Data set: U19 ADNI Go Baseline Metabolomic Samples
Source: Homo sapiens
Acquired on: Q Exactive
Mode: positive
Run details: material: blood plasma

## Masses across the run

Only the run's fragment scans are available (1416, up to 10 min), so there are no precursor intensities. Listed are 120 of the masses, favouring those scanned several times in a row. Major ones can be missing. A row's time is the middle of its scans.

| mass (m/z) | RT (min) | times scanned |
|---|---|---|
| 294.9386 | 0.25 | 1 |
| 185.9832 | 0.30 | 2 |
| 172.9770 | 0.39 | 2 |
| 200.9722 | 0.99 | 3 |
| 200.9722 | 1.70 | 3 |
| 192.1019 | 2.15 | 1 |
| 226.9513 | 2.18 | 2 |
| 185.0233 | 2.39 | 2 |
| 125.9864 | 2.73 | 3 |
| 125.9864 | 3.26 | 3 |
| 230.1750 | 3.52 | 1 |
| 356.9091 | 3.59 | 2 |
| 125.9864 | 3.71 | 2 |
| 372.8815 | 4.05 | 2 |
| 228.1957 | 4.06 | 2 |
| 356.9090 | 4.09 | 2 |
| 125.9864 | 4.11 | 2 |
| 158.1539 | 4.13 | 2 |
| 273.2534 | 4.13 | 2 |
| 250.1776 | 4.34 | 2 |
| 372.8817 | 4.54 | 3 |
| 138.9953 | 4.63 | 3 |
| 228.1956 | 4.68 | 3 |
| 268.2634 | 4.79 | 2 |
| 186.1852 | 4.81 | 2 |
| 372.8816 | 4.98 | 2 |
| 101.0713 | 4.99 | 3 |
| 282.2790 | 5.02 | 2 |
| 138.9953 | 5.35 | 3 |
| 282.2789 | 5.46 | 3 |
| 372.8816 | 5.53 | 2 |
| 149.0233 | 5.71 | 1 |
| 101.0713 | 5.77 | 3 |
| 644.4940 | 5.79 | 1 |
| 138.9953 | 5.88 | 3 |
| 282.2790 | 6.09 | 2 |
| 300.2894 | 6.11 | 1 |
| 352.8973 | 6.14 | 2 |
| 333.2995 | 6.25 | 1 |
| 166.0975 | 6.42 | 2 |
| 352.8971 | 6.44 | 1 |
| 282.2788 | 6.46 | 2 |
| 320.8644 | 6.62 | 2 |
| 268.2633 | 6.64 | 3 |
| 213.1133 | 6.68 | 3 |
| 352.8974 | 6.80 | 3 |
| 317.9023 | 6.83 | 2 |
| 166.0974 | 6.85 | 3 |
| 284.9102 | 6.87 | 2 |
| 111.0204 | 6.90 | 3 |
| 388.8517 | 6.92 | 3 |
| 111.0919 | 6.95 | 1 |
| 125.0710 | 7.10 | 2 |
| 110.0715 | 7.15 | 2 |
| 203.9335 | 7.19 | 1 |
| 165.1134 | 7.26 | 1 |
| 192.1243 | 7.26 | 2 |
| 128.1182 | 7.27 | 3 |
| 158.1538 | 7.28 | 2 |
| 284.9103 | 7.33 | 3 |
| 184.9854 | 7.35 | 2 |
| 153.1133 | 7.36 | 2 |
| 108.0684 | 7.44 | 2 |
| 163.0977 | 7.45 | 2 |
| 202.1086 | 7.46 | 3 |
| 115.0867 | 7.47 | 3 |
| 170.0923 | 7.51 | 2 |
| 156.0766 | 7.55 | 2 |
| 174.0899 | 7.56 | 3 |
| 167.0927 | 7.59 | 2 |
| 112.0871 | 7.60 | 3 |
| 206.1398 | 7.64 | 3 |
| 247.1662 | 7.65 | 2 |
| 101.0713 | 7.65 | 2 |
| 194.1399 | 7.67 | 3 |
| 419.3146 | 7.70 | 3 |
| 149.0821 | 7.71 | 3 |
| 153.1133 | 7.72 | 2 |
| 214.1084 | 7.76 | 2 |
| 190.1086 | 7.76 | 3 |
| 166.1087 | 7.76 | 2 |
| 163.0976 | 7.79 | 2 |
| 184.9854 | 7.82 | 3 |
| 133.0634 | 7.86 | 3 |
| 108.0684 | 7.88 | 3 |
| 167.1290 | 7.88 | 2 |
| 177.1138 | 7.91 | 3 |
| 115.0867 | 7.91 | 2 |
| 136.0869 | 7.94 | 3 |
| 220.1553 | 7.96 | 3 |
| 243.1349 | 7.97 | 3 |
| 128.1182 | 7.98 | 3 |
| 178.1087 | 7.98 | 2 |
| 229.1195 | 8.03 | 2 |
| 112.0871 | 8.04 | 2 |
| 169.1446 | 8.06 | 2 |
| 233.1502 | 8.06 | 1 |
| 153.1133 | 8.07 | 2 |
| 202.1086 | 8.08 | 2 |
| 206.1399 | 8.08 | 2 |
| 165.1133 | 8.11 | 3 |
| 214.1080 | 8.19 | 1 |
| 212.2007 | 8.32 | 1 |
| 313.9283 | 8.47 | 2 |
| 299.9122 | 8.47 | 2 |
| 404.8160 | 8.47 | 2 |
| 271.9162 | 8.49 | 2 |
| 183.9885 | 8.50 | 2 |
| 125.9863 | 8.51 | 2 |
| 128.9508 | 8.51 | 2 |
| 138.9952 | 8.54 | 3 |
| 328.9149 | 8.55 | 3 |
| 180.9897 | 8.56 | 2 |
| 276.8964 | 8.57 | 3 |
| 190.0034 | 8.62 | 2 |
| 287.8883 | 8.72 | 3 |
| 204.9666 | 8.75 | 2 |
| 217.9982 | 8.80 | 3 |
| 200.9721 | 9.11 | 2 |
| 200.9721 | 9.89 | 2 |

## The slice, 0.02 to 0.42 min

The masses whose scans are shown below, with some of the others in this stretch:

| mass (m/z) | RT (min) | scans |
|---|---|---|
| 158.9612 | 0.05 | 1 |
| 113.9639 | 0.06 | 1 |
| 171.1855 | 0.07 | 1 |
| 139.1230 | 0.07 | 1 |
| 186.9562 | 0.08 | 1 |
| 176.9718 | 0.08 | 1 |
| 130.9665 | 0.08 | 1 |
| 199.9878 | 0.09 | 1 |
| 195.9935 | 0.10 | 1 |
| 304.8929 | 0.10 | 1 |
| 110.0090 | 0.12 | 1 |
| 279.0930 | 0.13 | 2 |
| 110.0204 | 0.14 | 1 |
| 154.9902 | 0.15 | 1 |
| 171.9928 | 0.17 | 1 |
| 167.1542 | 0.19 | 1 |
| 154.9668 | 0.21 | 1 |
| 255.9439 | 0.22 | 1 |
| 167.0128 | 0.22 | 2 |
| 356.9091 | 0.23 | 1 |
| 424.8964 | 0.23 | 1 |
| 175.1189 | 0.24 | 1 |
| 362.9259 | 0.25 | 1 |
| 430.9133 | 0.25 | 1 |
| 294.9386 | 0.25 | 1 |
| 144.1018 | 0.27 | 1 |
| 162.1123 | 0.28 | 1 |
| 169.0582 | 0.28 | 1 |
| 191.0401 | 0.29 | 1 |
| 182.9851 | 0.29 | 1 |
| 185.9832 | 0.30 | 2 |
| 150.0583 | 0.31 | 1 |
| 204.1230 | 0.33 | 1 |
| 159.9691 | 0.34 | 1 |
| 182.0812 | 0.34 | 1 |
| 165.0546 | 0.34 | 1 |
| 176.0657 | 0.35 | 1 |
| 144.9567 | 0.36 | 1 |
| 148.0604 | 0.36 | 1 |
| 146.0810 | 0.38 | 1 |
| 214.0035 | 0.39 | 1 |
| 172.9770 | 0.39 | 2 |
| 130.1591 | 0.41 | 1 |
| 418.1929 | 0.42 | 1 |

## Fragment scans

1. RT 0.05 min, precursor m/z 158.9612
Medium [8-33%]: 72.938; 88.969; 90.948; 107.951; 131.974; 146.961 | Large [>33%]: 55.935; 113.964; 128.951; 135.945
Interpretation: Reads as inorganic or metal-containing ion. Confidence 0.80.

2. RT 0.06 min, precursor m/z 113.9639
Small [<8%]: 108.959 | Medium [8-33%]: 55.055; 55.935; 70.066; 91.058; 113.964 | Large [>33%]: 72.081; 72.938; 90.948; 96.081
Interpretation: Probably not a sample metabolite as such: iron adduct ion, FeC2H4NO+. A better scan would help confirm this. Confidence 0.95.

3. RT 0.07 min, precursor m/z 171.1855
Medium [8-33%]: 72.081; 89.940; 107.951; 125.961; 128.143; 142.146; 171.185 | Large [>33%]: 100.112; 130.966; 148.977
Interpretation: C10H23N2+; most likely C10H22N2 as [M+H]+. No structure assigned. Some main peaks are unassigned, so the spectrum may be mixed.

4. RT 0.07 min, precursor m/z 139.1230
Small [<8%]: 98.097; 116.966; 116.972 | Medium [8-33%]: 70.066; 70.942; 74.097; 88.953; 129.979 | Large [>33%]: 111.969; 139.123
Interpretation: Best ion formula, uncertain: C8H15N2+. This spectrum alone may not be enough to confirm it.

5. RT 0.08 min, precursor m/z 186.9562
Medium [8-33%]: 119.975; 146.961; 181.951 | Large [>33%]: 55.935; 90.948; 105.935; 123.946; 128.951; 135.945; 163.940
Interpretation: Reads as inorganic or metal-containing ion. Confidence 0.80.

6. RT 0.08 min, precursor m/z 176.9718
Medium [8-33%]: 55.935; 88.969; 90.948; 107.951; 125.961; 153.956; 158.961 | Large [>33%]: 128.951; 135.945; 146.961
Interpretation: Reads as inorganic or metal-containing ion. Confidence 0.80.

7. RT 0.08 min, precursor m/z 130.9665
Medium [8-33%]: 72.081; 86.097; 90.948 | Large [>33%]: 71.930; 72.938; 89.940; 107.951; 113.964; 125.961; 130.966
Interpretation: Probably not a sample metabolite as such: iron adduct ion, FeC2H5NO2+. Confidence 0.97.

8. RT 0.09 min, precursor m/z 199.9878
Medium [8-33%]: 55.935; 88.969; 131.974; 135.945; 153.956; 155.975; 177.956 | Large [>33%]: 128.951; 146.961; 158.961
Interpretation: Reads as inorganic or metal-containing ion. Confidence 0.80.

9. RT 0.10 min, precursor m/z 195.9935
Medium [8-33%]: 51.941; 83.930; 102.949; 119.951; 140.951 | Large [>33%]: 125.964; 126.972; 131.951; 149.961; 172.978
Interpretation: Reads as inorganic or metal-containing ion. Confidence 0.80.

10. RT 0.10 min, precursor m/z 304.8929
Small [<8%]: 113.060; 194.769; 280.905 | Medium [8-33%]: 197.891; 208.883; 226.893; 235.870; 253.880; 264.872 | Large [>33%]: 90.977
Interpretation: Reads as inorganic or metal-containing ion. Confidence 0.80.

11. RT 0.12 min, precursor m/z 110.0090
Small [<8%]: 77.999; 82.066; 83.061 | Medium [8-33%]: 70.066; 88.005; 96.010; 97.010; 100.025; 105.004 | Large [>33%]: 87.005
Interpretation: Probably not a sample metabolite as such: magnesium adduct ion, MgC3H4NO2+. Confidence 0.94.

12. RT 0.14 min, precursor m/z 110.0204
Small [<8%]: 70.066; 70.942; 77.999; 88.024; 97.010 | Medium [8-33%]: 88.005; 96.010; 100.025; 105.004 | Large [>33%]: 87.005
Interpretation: Reads as inorganic or metal-containing ion. Confidence 0.91.

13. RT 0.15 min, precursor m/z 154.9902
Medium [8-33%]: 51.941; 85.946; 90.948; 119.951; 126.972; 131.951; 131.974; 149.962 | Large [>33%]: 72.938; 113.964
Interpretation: Reads as inorganic or metal-containing ion. Confidence 0.80.

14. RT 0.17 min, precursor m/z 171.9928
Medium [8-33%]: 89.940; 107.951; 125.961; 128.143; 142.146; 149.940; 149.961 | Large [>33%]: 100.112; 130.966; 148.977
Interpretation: Reads as inorganic or metal-containing ion. Confidence 0.80.

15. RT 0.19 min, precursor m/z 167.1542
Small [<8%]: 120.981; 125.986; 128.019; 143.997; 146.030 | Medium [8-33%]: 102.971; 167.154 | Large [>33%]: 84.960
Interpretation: Best ion formula, uncertain: C10H19N2+. This spectrum alone may not be enough to confirm it. Some main peaks are unassigned, so the spectrum may be mixed.

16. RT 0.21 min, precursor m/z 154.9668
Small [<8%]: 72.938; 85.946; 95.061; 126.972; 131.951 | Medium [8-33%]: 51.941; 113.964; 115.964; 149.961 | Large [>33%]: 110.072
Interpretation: Reads as inorganic or metal-containing ion. A better scan would help confirm this. Confidence 0.78.

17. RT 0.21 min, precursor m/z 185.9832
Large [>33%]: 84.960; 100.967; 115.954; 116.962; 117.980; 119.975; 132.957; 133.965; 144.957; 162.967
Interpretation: Reads as inorganic or metal-containing ion. Confidence 0.80.

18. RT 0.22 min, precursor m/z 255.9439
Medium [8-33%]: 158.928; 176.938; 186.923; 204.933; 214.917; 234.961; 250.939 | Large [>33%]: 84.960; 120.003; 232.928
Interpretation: Reads as inorganic or metal-containing ion. Confidence 0.80.

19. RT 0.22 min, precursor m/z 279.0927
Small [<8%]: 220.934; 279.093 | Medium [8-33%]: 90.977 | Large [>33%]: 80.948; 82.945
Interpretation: The ion is C18H16OP+. A better scan would help confirm this. Some main peaks are unassigned, so the spectrum may be mixed.

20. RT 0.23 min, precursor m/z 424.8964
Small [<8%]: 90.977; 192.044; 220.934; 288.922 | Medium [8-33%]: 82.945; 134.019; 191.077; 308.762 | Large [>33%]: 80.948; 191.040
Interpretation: Reads as inorganic or metal-containing ion. A better scan would help confirm this. Confidence 0.78.

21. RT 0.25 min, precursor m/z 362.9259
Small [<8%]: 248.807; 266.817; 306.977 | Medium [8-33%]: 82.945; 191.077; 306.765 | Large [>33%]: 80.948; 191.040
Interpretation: Reads as salt cluster ion. A better scan would help confirm this. Confidence 0.78.

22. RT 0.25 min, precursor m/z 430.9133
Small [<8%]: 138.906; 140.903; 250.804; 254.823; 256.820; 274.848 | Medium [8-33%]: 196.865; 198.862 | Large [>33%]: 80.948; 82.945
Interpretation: Reads as salt cluster ion. Confidence 0.80.

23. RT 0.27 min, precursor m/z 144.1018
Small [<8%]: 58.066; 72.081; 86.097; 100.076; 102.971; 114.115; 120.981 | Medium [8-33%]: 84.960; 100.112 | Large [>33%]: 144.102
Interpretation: Best ion formula, uncertain: C7H14NO2+.

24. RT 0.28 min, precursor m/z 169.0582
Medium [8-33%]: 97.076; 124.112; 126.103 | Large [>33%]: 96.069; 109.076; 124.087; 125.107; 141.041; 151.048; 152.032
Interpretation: The ion is C5H10N2NaO3+.

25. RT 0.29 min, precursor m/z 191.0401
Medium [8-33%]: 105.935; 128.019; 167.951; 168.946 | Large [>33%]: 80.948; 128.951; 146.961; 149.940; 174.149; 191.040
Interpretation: Reads as inorganic or metal-containing ion. Confidence 0.65.

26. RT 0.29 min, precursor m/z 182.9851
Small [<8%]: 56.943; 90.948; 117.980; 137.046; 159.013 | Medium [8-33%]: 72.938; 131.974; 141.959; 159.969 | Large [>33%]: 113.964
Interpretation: Reads as inorganic or metal-containing ion. Confidence 0.80.

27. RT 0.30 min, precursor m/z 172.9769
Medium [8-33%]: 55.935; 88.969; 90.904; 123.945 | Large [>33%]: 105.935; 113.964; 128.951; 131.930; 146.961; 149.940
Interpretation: Reads as inorganic or metal-containing ion. Confidence 0.80.

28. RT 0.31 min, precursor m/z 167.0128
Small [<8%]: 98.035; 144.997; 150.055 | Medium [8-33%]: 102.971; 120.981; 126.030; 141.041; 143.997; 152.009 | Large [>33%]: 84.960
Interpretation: Probably not a sample metabolite as such: calcium adduct ion, CaC5H7N2O2+. A better scan would help confirm this. Confidence 0.87.

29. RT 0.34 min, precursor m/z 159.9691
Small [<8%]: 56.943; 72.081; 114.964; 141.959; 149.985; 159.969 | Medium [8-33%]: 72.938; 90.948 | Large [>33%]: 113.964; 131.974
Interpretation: Reads as inorganic or metal-containing ion. Confidence 0.80.

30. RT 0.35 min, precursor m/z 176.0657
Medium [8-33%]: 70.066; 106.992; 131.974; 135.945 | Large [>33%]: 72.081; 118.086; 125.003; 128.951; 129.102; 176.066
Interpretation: Best ion formula, uncertain: C5H10N3O4+. Possibly formed in the source. Some main peaks are unassigned, so the spectrum may be mixed.

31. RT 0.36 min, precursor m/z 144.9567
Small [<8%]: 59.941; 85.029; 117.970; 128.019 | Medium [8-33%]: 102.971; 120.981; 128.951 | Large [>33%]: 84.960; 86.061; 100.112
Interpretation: Reads as inorganic or metal-containing ion. Confidence 0.80.

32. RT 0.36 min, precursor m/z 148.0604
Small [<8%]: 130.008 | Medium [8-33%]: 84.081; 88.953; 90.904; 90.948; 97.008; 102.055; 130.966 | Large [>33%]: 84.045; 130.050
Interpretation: Likely glutamic acid, NC(CCC(=O)O)C(=O)O (C5H9NO4, [M+H]+). A better scan would help confirm this. Confidence 0.88.
Peaks:
130.050 = C5H8NO3+ (H2O lost)
102.055 = C4H8NO2+ (CH2O2 lost)
84.045 = C4H6NO+ (CH2O2 + H2O lost)
Ranked candidates for C5H9NO4 [M+H]+:
glutamic acid, NC(CCC(=O)O)C(=O)O (88%)
something else (12%)

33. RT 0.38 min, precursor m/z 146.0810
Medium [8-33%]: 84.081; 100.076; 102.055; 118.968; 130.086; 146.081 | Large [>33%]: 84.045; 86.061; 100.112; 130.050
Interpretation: Likely 4-acetamidobutanoate, CC(=O)NCCCC(=O)O (C6H11NO3, [M+H]+). Confidence 0.80.
Peaks:
146.081 = precursor
130.050 = C5H8NO3+ (CH4 lost)
102.055 = C4H8NO2+ (C2H4O lost)
100.076 = C5H10NO+ (CH2O2 lost)
86.061 = C4H8NO+ (C2H4O2 lost)
84.081 = C5H10N+ (CH2O3 lost)
84.045 = C4H6NO+ (C2H6O2 lost)
Ranked candidates for C6H11NO3 [M+H]+:
4-acetamidobutanoate, CC(=O)NCCCC(=O)O (80%)
something else (20%)

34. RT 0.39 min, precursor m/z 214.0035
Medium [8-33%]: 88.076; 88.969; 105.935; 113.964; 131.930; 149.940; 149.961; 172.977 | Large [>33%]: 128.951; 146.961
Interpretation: Reads as inorganic or metal-containing ion. Confidence 0.80.

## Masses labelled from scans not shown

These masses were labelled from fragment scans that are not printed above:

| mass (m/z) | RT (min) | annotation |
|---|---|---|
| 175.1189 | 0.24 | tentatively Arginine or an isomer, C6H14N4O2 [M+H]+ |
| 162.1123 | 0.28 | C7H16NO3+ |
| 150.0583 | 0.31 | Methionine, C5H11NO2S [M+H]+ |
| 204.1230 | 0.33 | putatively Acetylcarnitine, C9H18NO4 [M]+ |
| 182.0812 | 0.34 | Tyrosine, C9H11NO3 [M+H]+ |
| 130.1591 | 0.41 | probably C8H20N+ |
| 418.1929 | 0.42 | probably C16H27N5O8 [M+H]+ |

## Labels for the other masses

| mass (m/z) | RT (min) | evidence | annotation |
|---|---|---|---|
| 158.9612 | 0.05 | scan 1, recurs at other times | probably an inorganic or metal-containing ion (perhaps background, or a peak's tail) |
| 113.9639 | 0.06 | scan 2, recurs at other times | probably an iron adduct ion (perhaps background, or a peak's tail) |
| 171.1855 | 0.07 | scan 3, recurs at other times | probably C10H22N2 [M+H]+ (the spectrum may be mixed) (perhaps background, or a peak's tail) |
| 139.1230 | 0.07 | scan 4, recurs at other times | tentatively C8H15N2+ (perhaps background, or a peak's tail) |
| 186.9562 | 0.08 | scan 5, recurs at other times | probably an inorganic or metal-containing ion (perhaps background, or a peak's tail) |
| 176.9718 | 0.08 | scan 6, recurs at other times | probably an inorganic or metal-containing ion (perhaps background, or a peak's tail) |
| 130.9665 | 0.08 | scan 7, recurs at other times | probably an iron adduct ion (perhaps background, or a peak's tail) |
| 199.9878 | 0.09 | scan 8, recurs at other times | probably an inorganic or metal-containing ion (perhaps background, or a peak's tail) |
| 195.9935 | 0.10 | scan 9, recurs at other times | probably an inorganic or metal-containing ion (perhaps background, or a peak's tail) |
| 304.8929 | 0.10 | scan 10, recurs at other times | probably an inorganic or metal-containing ion (perhaps background, or a peak's tail) |
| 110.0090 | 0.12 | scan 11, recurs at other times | probably a magnesium adduct ion (perhaps background, or a peak's tail) |
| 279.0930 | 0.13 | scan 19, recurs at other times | probably C18H16OP+ (the spectrum may be mixed) (perhaps background, or a peak's tail) |
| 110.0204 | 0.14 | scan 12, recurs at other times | probably an inorganic or metal-containing ion (perhaps background, or a peak's tail) |
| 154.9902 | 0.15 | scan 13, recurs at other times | probably an inorganic or metal-containing ion (perhaps background, or a peak's tail) |
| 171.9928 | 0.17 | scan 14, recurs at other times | probably an inorganic or metal-containing ion (perhaps background, or a peak's tail) |
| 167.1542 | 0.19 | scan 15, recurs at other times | tentatively C10H19N2+ (the spectrum may be mixed) (perhaps background, or a peak's tail) |
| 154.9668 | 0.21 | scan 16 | probably an inorganic or metal-containing ion |
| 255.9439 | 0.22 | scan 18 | probably an inorganic or metal-containing ion |
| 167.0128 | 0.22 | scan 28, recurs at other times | probably a calcium adduct ion (perhaps background, or a peak's tail) |
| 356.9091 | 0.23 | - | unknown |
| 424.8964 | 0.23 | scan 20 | probably an inorganic or metal-containing ion |
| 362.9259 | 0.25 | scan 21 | probably a salt cluster ion |
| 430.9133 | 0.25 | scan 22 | probably a salt cluster ion |
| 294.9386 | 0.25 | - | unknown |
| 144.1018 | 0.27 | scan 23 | tentatively C7H14NO2+ |
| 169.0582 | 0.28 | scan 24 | probably C5H10N2NaO3+ |
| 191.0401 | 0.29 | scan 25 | probably an inorganic or metal-containing ion |
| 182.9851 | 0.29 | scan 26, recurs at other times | probably an inorganic or metal-containing ion (perhaps background, or a peak's tail) |
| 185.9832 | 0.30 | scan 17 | probably an inorganic or metal-containing ion |
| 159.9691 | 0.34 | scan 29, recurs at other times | probably an inorganic or metal-containing ion (perhaps background, or a peak's tail) |
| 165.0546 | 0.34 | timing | probably [M+H-NH3]+ of the molecule that gives 182.0812 (Tyrosine) |
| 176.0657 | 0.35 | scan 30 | tentatively C5H10N3O4+ (the spectrum may be mixed) |
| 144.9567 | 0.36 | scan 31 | probably an inorganic or metal-containing ion |
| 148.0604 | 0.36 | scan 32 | likely glutamic acid, C5H9NO4 [M+H]+ |
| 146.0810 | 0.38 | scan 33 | likely 4-acetamidobutanoate, C6H11NO3 [M+H]+ |
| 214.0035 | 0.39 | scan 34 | probably an inorganic or metal-containing ion |
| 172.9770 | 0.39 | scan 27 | probably an inorganic or metal-containing ion |

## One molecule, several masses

- At 0.34 min, 2 masses probably come from one molecule, Tyrosine (C9H11NO3): 182.0812 [M+H]+ and 165.0546 [M+H-NH3]+.